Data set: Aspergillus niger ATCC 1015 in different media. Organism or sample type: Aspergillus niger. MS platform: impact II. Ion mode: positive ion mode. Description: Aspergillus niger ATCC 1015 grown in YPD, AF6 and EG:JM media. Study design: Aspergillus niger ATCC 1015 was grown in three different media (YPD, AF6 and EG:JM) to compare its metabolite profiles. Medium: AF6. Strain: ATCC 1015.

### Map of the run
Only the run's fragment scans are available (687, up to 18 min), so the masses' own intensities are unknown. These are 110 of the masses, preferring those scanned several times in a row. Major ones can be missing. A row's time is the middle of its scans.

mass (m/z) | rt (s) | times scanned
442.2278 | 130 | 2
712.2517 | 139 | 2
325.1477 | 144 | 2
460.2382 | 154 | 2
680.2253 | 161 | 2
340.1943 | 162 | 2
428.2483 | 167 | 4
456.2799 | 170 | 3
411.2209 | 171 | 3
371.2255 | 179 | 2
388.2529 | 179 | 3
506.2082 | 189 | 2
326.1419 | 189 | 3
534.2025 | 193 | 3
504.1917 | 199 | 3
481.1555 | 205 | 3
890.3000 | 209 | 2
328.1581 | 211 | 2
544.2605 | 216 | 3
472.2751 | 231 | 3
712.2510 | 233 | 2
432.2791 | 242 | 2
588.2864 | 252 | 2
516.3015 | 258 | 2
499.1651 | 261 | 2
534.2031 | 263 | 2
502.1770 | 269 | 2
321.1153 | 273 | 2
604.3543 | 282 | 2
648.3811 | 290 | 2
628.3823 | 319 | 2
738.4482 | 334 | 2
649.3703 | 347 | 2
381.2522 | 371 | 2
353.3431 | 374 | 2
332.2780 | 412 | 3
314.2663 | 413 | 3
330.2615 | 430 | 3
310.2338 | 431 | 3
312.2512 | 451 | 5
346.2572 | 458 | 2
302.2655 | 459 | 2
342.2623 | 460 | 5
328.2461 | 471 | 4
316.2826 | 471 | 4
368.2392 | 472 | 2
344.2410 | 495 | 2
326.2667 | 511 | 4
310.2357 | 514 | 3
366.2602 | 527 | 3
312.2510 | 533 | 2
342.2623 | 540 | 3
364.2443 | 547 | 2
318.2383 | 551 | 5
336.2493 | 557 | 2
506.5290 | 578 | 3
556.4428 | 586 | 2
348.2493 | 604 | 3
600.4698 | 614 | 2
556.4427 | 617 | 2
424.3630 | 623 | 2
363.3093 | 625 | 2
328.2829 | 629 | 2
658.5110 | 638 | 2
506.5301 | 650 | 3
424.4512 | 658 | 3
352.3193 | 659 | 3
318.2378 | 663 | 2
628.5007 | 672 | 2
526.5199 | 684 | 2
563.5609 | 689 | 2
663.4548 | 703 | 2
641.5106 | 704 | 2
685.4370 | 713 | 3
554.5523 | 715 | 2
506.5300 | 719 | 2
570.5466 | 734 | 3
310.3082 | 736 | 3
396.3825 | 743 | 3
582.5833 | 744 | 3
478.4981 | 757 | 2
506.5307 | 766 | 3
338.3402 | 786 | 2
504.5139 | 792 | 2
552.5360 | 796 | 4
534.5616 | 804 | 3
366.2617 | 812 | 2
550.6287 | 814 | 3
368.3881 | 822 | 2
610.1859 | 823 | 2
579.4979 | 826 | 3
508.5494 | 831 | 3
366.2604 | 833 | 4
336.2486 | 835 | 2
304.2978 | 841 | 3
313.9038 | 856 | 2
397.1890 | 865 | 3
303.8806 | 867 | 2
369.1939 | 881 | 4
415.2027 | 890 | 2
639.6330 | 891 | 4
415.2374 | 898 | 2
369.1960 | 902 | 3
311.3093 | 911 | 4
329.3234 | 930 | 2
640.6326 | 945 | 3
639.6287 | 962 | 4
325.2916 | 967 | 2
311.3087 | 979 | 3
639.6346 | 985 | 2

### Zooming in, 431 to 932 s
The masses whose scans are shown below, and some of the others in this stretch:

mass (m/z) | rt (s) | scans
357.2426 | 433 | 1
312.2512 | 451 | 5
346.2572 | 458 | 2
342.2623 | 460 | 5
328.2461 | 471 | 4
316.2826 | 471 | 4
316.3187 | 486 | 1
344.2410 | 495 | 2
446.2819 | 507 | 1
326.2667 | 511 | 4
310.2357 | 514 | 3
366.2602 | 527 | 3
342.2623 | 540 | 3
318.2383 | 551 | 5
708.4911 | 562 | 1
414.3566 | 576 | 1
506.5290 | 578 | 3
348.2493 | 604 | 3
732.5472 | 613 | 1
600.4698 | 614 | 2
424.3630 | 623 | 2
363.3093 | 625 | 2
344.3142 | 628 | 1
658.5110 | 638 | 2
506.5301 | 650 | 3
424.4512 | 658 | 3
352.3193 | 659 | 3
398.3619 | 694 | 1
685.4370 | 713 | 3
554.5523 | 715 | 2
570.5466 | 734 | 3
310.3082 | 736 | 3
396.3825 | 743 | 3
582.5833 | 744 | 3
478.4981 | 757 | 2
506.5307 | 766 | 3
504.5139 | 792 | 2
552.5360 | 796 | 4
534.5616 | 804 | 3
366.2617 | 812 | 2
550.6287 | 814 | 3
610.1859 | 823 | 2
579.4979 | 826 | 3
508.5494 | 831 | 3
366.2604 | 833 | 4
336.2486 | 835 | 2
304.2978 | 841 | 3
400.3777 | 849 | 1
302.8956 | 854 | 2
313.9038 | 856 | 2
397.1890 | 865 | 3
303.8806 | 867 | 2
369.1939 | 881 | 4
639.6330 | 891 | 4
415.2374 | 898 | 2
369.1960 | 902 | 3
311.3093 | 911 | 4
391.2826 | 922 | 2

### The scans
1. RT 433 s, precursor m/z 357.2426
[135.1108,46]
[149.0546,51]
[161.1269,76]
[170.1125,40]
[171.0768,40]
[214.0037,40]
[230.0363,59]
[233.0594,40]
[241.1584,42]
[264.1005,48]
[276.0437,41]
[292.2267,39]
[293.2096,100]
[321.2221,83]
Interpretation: Tentative composition C23H33O3+. Some main peaks are unassigned, so the spectrum may be mixed.

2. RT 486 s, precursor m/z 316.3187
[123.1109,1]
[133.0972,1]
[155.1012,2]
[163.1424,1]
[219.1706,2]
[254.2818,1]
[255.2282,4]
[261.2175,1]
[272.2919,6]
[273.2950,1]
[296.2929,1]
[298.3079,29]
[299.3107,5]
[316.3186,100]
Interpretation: Tentative composition C19H42NO2+.
Fragment ions:
  272.2919 C17H38NO+
  298.3079 C19H40NO+
  316.3186 precursor

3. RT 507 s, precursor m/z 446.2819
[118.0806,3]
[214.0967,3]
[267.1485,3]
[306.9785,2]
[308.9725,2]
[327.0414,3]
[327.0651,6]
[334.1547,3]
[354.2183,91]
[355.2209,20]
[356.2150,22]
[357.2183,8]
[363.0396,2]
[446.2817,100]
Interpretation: Tentative composition C27H41ClNO2+.
Fragment ions:
  354.2183 C20H33ClNO2+
  356.2150 C23H31ClN+
  446.2817 precursor
Structure candidates for C27H41ClNO2 [M]+, most likely first:
  Strepthonium A, CC(C)(C)CC(C)(C)c1ccc(OCCOCC[N+](C)(C)Cc2ccccc2)c(Cl)c1: 26%
  other: 74%

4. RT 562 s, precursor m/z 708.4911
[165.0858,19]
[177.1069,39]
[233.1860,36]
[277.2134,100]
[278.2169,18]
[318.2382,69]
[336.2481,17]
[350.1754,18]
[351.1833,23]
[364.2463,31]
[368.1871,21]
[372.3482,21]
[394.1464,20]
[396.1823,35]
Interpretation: Tentative composition C36H70NO12+.
Fragment ions:
  277.2134 C18H29O2+
  350.1754 C22H24NO3+
  364.2463 C21H34NO4+
  368.1871 C22H26NO4+
  372.3482 C22H46NO3+
  396.1823 C16H30NO10+
Structure candidates for C36H66O12 [M+NH4]+, most likely first:
  Octoxynol-11, CC(C)(C)CC(C)(C)c1ccc(OCCOCCOCCOCCOCCOCCOCCOCCOCCOCCOCCO)cc1: 19%
  CCCCCCCCc1ccc(OCCOCCOCCOCCOCCOCCOCCOCCOCCOCCOCCO)cc1: 5%
  other: 76%

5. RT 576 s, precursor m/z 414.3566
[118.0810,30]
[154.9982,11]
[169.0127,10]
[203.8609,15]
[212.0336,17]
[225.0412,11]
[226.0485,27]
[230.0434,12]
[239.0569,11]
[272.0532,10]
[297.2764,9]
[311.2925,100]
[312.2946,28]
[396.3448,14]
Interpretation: Tentative composition C24H48NO4+.

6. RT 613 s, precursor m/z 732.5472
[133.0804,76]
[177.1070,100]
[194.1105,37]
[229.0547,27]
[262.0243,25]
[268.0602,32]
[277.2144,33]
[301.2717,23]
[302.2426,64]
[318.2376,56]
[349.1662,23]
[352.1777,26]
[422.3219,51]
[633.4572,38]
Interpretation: Tentative composition C36H78NO13+.
Fragment ions:
  229.0547 C6H13O9+
  277.2144 C18H29O2+
  301.2717 C18H37O3+
  349.1662 C19H25O6+
  352.1777 C18H26NO6+
  633.4572 C34H65O10+

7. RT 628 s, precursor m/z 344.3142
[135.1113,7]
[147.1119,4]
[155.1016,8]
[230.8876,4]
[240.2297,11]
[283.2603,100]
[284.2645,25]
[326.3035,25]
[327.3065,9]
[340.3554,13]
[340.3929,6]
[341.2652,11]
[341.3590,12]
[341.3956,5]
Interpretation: Tentative composition C20H42NO3+.
Fragment ions:
  240.2297 C15H30NO+
  283.2603 C18H35O2+
  326.3035 C20H40NO2+
Structure candidates for C20H41NO3 [M+H]+, most likely first:
  N,N-bis(2-hydroxyethyl)hexadecanamide, CCCCCCCCCCCCCCCC(=O)N(CCO)CCO: 13%
  other: 87%

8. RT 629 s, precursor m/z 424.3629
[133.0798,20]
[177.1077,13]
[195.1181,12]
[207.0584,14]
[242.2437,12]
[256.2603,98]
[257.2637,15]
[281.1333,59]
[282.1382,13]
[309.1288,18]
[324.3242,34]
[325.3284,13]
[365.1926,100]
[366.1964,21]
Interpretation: Tentative composition C22H50NO6+. A better scan would help confirm this.

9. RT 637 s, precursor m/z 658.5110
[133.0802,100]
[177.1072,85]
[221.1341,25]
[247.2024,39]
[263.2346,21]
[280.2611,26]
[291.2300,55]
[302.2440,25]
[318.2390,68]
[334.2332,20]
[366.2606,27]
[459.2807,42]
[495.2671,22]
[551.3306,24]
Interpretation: Tentative composition C33H72NO11+. This spectrum alone may not be enough to confirm it.
Fragment ions:
  221.1341 C17H17+
  263.2346 C18H31O+
  280.2611 C18H34NO+
  291.2300 C19H31O2+
  459.2807 C20H43O11+

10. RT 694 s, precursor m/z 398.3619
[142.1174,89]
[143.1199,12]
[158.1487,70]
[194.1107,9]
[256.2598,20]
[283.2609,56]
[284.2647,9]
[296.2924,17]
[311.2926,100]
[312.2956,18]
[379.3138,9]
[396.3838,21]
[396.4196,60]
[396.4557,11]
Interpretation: Tentative composition C24H48NO3+. Some main peaks are unassigned, so the spectrum may be mixed.

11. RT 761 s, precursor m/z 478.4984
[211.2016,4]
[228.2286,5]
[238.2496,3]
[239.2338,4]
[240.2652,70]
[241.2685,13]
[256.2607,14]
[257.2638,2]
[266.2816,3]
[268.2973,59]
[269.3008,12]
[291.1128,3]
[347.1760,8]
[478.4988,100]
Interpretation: Tentative composition C32H64NO+.

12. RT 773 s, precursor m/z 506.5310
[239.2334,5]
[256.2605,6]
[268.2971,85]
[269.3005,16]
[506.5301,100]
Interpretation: Tentative composition C34H68NO+.
Fragment ions:
  256.2605 C16H34NO+
  268.2971 C18H38N+
  506.5301 precursor
Structure candidates for C34H67NO [M+H]+, most likely first:
  N-[(Z)-octadec-9-enyl]hexadecanamide, CCCCCCCCC=CCCCCCCCCNC(=O)CCCCCCCCCCCCCCC: 34%
  other: 66%

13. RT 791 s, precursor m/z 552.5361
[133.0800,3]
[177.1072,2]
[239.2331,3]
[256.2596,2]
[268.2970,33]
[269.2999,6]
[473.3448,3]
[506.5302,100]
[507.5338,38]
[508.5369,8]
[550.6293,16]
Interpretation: Ion C35H70NO3+, likely [M+H]+ of C35H69NO3; structure open.
Fragment ions:
  268.2970 C18H38N+
  506.5302 C34H68NO+

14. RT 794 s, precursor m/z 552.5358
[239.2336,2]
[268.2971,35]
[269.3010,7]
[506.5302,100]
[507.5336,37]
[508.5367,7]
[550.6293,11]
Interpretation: Ion C35H70NO3+, likely [M+H]+ of C35H69NO3; structure open.
Fragment ions:
  268.2971 C18H38N+
  506.5302 C34H68NO+

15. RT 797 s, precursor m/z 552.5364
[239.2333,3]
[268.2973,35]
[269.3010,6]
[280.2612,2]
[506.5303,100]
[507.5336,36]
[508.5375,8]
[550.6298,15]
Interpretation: Ion C35H70NO3+, likely [M+H]+ of C35H69NO3; structure open.
Fragment ions:
  268.2973 C18H38N+
  506.5303 C34H68NO+

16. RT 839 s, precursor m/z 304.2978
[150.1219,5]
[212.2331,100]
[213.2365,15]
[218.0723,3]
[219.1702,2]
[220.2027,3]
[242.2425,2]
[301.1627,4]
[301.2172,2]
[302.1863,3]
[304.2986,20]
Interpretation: Tentative composition C21H38N+. A better scan would help confirm this. Some main peaks are unassigned, so the spectrum may be mixed.

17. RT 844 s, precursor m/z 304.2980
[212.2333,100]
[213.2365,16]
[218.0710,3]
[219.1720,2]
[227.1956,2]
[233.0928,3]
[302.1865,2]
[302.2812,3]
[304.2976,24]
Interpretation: Tentative composition C21H38N+. A better scan would help confirm this. Some main peaks are unassigned, so the spectrum may be mixed.

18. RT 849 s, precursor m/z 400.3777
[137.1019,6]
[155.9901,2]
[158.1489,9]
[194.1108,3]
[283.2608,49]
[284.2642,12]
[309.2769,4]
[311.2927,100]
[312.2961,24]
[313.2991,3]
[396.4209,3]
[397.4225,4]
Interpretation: Tentative composition C24H50NO3+.
Fragment ions:
  283.2608 C18H35O2+
  311.2927 C20H39O2+
Structure candidates for C24H50NO3 [M]+, most likely first:
  2-hydroxyethyl-dimethyl-(2-octadecanoyloxyethyl)azanium, CCCCCCCCCCCCCCCCCC(=O)OCC[N+](C)(C)CCO: 26%
  other: 74%

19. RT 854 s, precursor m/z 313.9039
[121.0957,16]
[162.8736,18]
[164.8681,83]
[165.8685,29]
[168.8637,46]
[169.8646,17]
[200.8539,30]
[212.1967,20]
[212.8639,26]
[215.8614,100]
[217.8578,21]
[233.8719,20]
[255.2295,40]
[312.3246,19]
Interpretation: Likely inorganic or metal-containing ion.

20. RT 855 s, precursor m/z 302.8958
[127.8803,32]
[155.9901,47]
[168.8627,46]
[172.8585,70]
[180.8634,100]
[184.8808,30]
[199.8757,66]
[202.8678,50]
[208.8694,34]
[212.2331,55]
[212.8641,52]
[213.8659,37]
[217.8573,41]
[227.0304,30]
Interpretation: Likely inorganic or metal-containing ion. A better scan would help confirm this.

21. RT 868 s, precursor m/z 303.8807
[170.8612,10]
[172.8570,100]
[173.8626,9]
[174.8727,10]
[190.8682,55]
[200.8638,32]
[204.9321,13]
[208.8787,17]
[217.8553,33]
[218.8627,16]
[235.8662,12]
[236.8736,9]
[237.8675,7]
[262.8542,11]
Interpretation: Likely inorganic or metal-containing ion.

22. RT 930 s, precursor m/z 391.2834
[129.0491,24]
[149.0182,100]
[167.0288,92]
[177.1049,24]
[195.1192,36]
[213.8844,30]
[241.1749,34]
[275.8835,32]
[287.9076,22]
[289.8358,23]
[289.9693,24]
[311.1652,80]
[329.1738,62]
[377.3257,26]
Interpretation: Tentative composition C24H39O4+. Some main peaks are unassigned, so the spectrum may be mixed.

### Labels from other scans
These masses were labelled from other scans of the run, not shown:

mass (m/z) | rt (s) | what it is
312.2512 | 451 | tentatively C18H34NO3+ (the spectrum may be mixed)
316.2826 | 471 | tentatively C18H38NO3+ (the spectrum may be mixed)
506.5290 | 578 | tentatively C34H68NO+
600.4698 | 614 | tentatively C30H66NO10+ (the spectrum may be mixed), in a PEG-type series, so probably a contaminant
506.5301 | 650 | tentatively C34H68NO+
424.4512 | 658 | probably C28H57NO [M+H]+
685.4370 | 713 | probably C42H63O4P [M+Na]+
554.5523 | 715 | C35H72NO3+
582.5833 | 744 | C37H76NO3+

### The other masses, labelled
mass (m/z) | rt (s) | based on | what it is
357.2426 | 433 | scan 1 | tentatively C23H33O3+ (the spectrum may be mixed)
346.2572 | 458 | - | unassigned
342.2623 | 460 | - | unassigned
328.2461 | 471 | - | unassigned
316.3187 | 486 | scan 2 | tentatively C19H42NO2+
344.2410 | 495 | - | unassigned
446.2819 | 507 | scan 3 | tentatively C27H41ClNO2+
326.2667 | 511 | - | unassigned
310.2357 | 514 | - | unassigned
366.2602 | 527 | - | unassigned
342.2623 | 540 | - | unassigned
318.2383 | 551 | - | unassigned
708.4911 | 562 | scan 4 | tentatively C36H70NO12+
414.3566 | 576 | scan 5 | tentatively C24H48NO4+
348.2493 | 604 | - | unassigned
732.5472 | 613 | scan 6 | tentatively C36H78NO13+
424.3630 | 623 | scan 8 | tentatively C22H50NO6+, in a PEG-type series, so probably a contaminant
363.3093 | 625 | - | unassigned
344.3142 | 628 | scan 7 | tentatively C20H42NO3+
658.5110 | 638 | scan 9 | tentatively C33H72NO11+, in a PEG-type series, so probably a contaminant
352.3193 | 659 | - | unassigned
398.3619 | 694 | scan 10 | tentatively C24H48NO3+ (the spectrum may be mixed)
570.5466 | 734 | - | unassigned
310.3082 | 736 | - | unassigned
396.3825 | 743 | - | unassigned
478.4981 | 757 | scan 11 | tentatively C32H64NO+
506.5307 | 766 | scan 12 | tentatively C34H68NO+
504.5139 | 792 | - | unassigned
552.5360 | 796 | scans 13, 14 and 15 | probably C35H69NO3 [M+H]+
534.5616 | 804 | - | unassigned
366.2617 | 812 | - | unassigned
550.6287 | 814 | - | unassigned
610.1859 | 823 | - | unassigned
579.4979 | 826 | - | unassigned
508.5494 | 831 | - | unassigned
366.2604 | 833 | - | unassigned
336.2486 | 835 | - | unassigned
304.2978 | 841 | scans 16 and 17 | tentatively C21H38N+ (the spectrum may be mixed)
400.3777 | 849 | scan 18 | tentatively C24H50NO3+
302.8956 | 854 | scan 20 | probably an inorganic or metal-containing ion
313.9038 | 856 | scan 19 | probably an inorganic or metal-containing ion
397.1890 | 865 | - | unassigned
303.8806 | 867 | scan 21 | probably an inorganic or metal-containing ion
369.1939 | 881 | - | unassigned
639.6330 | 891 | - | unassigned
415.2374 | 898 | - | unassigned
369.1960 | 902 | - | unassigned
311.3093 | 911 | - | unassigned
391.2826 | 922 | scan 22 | tentatively C24H39O4+ (the spectrum may be mixed)